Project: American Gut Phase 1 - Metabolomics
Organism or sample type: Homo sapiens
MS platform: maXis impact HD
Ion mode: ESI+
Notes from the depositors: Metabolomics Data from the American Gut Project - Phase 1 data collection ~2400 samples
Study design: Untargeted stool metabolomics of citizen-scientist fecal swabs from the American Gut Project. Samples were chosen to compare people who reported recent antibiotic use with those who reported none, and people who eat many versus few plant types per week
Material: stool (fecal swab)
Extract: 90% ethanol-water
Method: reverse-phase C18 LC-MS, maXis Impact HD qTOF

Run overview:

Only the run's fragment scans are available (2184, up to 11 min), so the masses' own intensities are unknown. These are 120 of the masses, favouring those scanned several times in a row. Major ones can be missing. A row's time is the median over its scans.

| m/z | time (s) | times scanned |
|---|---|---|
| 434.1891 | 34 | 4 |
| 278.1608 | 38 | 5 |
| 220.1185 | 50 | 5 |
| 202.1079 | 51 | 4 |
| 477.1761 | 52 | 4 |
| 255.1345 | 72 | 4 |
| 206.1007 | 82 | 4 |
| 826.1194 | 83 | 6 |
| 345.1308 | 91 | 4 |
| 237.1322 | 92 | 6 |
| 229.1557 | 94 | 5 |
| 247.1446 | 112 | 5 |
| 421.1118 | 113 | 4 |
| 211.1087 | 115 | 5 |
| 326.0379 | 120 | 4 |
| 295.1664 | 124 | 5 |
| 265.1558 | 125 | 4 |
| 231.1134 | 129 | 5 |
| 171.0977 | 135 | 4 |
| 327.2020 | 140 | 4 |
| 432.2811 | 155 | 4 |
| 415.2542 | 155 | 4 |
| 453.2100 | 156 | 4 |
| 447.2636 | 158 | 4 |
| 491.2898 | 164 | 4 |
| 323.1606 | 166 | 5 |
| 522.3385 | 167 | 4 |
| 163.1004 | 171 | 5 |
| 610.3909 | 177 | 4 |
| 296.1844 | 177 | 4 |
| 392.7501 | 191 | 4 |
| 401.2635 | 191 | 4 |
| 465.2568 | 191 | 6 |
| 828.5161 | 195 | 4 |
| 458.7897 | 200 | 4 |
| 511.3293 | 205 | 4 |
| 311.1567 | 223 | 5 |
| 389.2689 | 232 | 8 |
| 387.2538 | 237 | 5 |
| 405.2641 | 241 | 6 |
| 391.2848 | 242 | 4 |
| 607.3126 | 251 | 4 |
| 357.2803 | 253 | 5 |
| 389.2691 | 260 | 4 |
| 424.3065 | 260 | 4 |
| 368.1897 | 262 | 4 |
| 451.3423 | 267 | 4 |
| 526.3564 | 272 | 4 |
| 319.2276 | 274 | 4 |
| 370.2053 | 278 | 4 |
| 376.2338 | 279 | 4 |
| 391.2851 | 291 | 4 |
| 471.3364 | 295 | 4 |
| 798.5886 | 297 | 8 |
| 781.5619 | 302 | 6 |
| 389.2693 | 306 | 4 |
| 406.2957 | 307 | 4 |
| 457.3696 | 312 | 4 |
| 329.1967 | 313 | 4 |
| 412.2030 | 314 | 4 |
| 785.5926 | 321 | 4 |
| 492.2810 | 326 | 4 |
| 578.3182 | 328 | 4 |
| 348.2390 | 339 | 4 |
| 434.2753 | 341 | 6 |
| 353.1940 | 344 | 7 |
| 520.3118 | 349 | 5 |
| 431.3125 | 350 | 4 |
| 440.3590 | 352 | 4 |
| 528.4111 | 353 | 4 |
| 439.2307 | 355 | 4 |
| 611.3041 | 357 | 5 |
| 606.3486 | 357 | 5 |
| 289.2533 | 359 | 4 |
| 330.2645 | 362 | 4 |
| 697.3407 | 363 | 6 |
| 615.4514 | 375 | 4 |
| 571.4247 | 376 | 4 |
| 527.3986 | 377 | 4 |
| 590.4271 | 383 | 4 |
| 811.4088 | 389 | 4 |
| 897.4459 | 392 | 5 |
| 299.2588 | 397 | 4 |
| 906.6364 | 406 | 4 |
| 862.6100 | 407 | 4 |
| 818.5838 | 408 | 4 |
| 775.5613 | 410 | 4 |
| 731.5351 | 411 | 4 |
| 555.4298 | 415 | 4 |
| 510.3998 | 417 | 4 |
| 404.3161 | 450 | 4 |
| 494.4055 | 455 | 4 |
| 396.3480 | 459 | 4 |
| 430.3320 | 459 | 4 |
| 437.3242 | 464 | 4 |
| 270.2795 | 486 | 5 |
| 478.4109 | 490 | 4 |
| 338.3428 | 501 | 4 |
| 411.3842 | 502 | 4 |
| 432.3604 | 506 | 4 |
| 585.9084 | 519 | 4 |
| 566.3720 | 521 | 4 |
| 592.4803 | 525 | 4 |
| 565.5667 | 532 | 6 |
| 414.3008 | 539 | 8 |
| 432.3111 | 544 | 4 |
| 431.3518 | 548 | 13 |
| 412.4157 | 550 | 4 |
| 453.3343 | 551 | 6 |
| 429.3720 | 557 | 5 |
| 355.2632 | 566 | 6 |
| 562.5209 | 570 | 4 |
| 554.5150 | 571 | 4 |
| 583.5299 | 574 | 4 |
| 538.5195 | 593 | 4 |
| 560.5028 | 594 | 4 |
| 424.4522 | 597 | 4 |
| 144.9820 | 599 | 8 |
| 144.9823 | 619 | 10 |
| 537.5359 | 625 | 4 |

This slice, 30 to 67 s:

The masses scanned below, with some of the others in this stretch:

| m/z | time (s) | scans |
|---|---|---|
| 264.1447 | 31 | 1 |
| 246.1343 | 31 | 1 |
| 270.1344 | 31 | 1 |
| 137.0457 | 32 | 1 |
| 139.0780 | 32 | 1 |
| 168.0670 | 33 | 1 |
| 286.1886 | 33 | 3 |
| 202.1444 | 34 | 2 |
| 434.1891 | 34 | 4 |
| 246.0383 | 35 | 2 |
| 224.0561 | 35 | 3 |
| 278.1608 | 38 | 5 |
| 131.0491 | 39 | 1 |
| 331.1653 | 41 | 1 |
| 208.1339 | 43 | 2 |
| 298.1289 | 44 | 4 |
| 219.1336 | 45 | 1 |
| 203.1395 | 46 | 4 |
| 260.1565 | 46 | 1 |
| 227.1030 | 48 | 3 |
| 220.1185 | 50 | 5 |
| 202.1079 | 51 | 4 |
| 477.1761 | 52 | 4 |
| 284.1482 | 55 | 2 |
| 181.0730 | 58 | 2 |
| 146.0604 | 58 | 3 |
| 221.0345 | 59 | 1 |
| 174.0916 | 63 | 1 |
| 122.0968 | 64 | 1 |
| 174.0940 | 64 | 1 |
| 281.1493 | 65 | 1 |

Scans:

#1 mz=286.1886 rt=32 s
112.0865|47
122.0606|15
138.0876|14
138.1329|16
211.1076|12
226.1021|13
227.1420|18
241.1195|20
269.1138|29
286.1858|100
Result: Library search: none. Formula: undetermined. Low-mass fragments fit 122.0606 C7H8NO+, 112.0865 C5H10N3+.

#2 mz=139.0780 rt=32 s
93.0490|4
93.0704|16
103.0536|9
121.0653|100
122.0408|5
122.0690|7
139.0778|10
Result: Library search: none. Formula: undetermined.

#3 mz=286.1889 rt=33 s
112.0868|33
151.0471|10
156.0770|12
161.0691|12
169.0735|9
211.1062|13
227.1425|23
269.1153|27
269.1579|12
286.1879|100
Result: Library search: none. Formula: undetermined. Low-mass fragments fit 156.0770 C6H10N3O2+, 112.0868 C5H10N3+.

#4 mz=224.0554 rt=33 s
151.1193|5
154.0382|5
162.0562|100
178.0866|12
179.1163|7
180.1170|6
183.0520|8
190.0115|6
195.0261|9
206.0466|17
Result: Ion formula probably C10H10NO5+.
Annotated peaks: 162.0562 C9H8NO2+ loss of CH2O3

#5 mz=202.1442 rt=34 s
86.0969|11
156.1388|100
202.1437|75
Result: Ion C10H20NO3+, likely [M+H]+ of C10H19NO3; structure open. This scan alone may not settle the call.
Annotated peaks: 86.0969 C5H12N+; 156.1388 C9H18NO+ loss of CH2O2; 202.1437 precursor

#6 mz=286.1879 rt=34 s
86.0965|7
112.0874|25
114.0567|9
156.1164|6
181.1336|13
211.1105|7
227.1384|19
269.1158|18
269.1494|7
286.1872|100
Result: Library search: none. Formula: undetermined. Low-mass fragments fit 86.0965 C5H12N+. Often a marker: 86.0965 (leucine or isoleucine immonium); isomers are possible.

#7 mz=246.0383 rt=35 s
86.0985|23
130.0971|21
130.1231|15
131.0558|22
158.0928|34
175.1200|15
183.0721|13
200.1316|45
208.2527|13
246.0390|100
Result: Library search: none. Formula: undetermined.

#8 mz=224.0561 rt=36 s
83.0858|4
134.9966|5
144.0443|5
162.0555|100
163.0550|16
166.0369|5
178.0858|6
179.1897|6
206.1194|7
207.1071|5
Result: Ion formula probably C10H10NO5+.
Annotated peaks: 144.0443 C9H6NO+ loss of CH4O4; 162.0555 C9H8NO2+ loss of CH2O3

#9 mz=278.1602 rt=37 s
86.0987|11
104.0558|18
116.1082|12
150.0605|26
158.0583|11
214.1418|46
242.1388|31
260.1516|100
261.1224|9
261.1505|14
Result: The ion is C12H24NO6+. This scan alone may not settle the call.

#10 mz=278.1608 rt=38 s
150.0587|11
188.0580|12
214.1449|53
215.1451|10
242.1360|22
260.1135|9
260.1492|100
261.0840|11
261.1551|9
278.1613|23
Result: Ion C12H24NO6+, likely [M+H]+ of C12H23NO6; structure open. This scan alone may not settle the call.
Annotated peaks: 214.1449 C11H20NO3+ loss of CH2O2 + H2O; 260.1492 C12H22NO5+ loss of H2O; 278.1613 precursor

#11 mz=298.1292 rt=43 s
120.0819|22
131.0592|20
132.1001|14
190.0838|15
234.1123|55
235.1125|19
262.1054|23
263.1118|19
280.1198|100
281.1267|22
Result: Ion formula probably C14H20NO6+.
Possible structures for C14H19NO6 [M+H]+ (probability): COc1ccc(C=NC2C(O)OC(CO)C(O)C2O)cc1, p=0.09; CC1=C(C(=O)O)C(CCCCC(=O)O)C(C(=O)O)=C(C)N1, p=0.04; not listed, p=0.87
Annotated peaks: 120.0819 C8H10N+; 234.1123 C13H16NO3+ loss of CH2O2 + H2O; 280.1198 C14H18NO5+ loss of H2O; 281.1267 C14H19NO5+•

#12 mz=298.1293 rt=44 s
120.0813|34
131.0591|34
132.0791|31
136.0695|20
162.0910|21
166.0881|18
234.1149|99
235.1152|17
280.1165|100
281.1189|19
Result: Ion formula probably C14H20NO6+.

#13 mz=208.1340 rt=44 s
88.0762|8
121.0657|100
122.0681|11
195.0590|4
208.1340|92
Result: The ion is C12H18NO2+. This scan alone may not settle the call.
Annotated peaks: 88.0762 C4H10NO+; 121.0657 C8H9O+ loss of C4H9NO; 208.1340 precursor

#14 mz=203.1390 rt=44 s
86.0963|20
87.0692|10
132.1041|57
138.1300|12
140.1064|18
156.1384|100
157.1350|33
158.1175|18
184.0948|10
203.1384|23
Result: The ion is C9H19N2O3+. This scan alone may not settle the call.

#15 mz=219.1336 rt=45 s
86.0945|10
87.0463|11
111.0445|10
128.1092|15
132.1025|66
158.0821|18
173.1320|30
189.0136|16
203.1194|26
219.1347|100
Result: Tentatively Serylleucine, CC(C)CC(NC(=O)C(N)CO)C(=O)O or a related isomer (C9H18N2O4, [M+H]+).

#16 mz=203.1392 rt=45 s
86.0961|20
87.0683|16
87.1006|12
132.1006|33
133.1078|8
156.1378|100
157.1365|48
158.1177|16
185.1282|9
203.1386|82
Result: The ion is C9H19N2O3+. This scan alone may not settle the call.

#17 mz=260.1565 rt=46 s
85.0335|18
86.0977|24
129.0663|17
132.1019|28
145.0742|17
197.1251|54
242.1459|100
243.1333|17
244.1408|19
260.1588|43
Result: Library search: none. Formula: undetermined. Neutral losses: H2O to 242.1459.

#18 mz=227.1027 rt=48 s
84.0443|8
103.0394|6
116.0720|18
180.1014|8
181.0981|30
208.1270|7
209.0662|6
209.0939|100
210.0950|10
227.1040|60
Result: Ion C10H15N2O4+, likely [M+H]+ of C10H14N2O4; structure open.

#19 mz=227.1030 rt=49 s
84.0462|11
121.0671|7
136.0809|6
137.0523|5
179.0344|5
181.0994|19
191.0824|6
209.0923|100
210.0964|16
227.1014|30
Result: Ion C10H15N2O4+, likely [M+H]+ of C10H14N2O4; structure open.
Possible structures for C10H14N2O4 [M+H]+ (probability): Cyclo(Pro-Glu), O=C(O)CCC1NC(=O)C2CCCN2C1=O, p=0.07; Pelopurin B, O=C1N2CCCC2(O)C(=O)N2CCCC12O, p=0.05; not listed, p=0.88
Annotated peaks: 191.0824 C10H11N2O2+ loss of 2 H2O; 209.0923 C10H13N2O3+ loss of H2O; 227.1014 precursor

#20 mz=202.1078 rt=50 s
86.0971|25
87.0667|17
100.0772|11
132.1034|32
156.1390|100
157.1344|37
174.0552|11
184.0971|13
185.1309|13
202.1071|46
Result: Ion formula probably C9H16NO4+. This scan alone may not settle the call.

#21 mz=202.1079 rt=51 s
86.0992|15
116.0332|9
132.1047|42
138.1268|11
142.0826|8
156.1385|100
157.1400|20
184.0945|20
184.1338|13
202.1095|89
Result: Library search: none. Formula: undetermined.

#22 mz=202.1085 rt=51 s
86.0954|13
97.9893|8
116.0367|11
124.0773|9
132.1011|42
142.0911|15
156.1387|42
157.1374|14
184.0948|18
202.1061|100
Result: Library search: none. Formula: undetermined.

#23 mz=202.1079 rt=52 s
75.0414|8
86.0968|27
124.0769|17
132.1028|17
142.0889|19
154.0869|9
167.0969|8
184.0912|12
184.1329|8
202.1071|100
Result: Ion formula probably C9H16NO4+.

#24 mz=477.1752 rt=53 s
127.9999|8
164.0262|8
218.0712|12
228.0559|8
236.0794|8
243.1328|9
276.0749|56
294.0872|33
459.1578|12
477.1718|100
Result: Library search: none. Formula: undetermined.

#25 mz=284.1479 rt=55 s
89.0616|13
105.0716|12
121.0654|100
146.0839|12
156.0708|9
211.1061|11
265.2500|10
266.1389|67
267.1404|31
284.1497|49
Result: Ion formula probably C14H22NO5+. This scan alone may not settle the call.
Annotated peaks: 121.0654 C8H9O+; 266.1389 C14H20NO4+ loss of H2O; 284.1497 precursor

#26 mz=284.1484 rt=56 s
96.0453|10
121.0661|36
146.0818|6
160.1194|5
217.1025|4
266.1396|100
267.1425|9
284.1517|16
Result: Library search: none. Formula: undetermined. Low-mass fragments fit 146.0818 C6H12NO3+, 96.0453 C5H6NO+.

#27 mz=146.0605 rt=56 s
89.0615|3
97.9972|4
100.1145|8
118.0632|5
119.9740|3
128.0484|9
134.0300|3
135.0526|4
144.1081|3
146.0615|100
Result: Ion formula probably C9H8NO+.

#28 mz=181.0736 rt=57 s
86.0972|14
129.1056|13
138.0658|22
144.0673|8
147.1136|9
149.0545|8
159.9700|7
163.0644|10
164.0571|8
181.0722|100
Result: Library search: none. Formula: undetermined. Neutral losses: H2O to 163.0644. Low-mass fragments fit 138.0658 C6H8N3O+, 86.0972 C5H12N+. Often a marker: 86.0972 (leucine or isoleucine immonium); isomers are possible.

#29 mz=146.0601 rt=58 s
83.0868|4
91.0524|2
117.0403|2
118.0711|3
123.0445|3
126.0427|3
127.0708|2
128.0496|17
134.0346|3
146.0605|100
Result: The ion is C9H8NO+. This scan alone may not settle the call.

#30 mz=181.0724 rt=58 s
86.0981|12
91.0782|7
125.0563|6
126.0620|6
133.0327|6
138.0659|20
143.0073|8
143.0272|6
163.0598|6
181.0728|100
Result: Tentatively Theobromine, Cn1cnc2c1c(=O)[nH]c(=O)n2C or a related isomer (C7H8N4O2, [M+H]+).

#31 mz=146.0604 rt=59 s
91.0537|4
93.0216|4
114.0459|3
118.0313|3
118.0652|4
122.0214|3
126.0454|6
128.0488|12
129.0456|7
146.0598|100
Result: The ion is C9H8NO+.

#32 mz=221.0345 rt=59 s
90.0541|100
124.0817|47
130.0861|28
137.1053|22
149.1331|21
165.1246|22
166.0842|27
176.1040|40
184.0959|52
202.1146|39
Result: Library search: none. Formula: undetermined.

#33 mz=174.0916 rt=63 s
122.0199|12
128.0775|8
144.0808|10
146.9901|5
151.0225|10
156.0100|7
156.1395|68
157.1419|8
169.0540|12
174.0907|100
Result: Ion formula probably C11H12NO+. This scan alone may not settle the call.

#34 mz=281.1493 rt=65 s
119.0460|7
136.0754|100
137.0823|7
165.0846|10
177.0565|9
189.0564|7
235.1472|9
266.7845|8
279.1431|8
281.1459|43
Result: Tentatively Tyrosyl-Valine, CC(C)C(NC(=O)C(N)Cc1ccc(O)cc1)C(=O)O or a related isomer (C14H20N2O4, [M+H]+). Class: Carboxylic acids and derivatives.
Possible structures for C14H20N2O4 [M+H]+ (probability): Tyrosyl-Valine, CC(C)C(NC(=O)C(N)Cc1ccc(O)cc1)C(=O)O, p=0.22; not listed, p=0.78
Annotated peaks: 119.0460 C3H7N2O3+; 136.0754 C8H10NO+

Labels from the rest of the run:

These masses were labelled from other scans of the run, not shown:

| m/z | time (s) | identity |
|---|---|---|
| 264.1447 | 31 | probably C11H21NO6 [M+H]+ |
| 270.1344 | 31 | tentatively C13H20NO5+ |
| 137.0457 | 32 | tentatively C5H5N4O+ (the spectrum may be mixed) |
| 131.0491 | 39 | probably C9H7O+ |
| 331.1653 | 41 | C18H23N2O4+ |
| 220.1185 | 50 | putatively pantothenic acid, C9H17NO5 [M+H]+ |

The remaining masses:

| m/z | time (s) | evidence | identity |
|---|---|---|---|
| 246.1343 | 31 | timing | probably [M+H-H2O]+ of the molecule that gives 264.1447 (C11H21NO6) |
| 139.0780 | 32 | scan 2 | not assigned |
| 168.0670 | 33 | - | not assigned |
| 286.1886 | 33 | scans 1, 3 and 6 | not assigned |
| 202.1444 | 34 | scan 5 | probably C10H19NO3 [M+H]+ |
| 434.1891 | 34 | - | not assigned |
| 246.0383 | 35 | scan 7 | not assigned |
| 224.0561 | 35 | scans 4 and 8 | tentatively C10H10NO5+ |
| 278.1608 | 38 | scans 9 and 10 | probably C12H23NO6 [M+H]+ |
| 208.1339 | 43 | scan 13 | probably C12H18NO2+ |
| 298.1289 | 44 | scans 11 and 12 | tentatively C14H20NO6+ |
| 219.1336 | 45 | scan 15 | tentatively Serylleucine or an isomer, C9H18N2O4 [M+H]+ |
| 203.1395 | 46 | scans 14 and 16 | probably C9H19N2O3+ |
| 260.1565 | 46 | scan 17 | not assigned |
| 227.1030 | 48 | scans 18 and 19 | probably C10H14N2O4 [M+H]+ |
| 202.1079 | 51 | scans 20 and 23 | tentatively C9H16NO4+ |
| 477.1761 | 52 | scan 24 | not assigned |
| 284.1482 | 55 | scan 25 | tentatively C14H22NO5+ |
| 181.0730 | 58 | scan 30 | tentatively Theobromine or an isomer, C7H8N4O2 [M+H]+ |
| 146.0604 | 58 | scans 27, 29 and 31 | tentatively C9H8NO+ |
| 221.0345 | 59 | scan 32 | not assigned |
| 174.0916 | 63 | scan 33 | tentatively C11H12NO+ |
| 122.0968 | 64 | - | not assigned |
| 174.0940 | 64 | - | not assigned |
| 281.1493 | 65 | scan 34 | tentatively Tyrosyl-Valine or an isomer, C14H20N2O4 [M+H]+ |

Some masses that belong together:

- At 31 s, 2 masses probably come from one molecule, C11H21NO6: 264.1447 [M+H]+ and 246.1343 [M+H-H2O]+.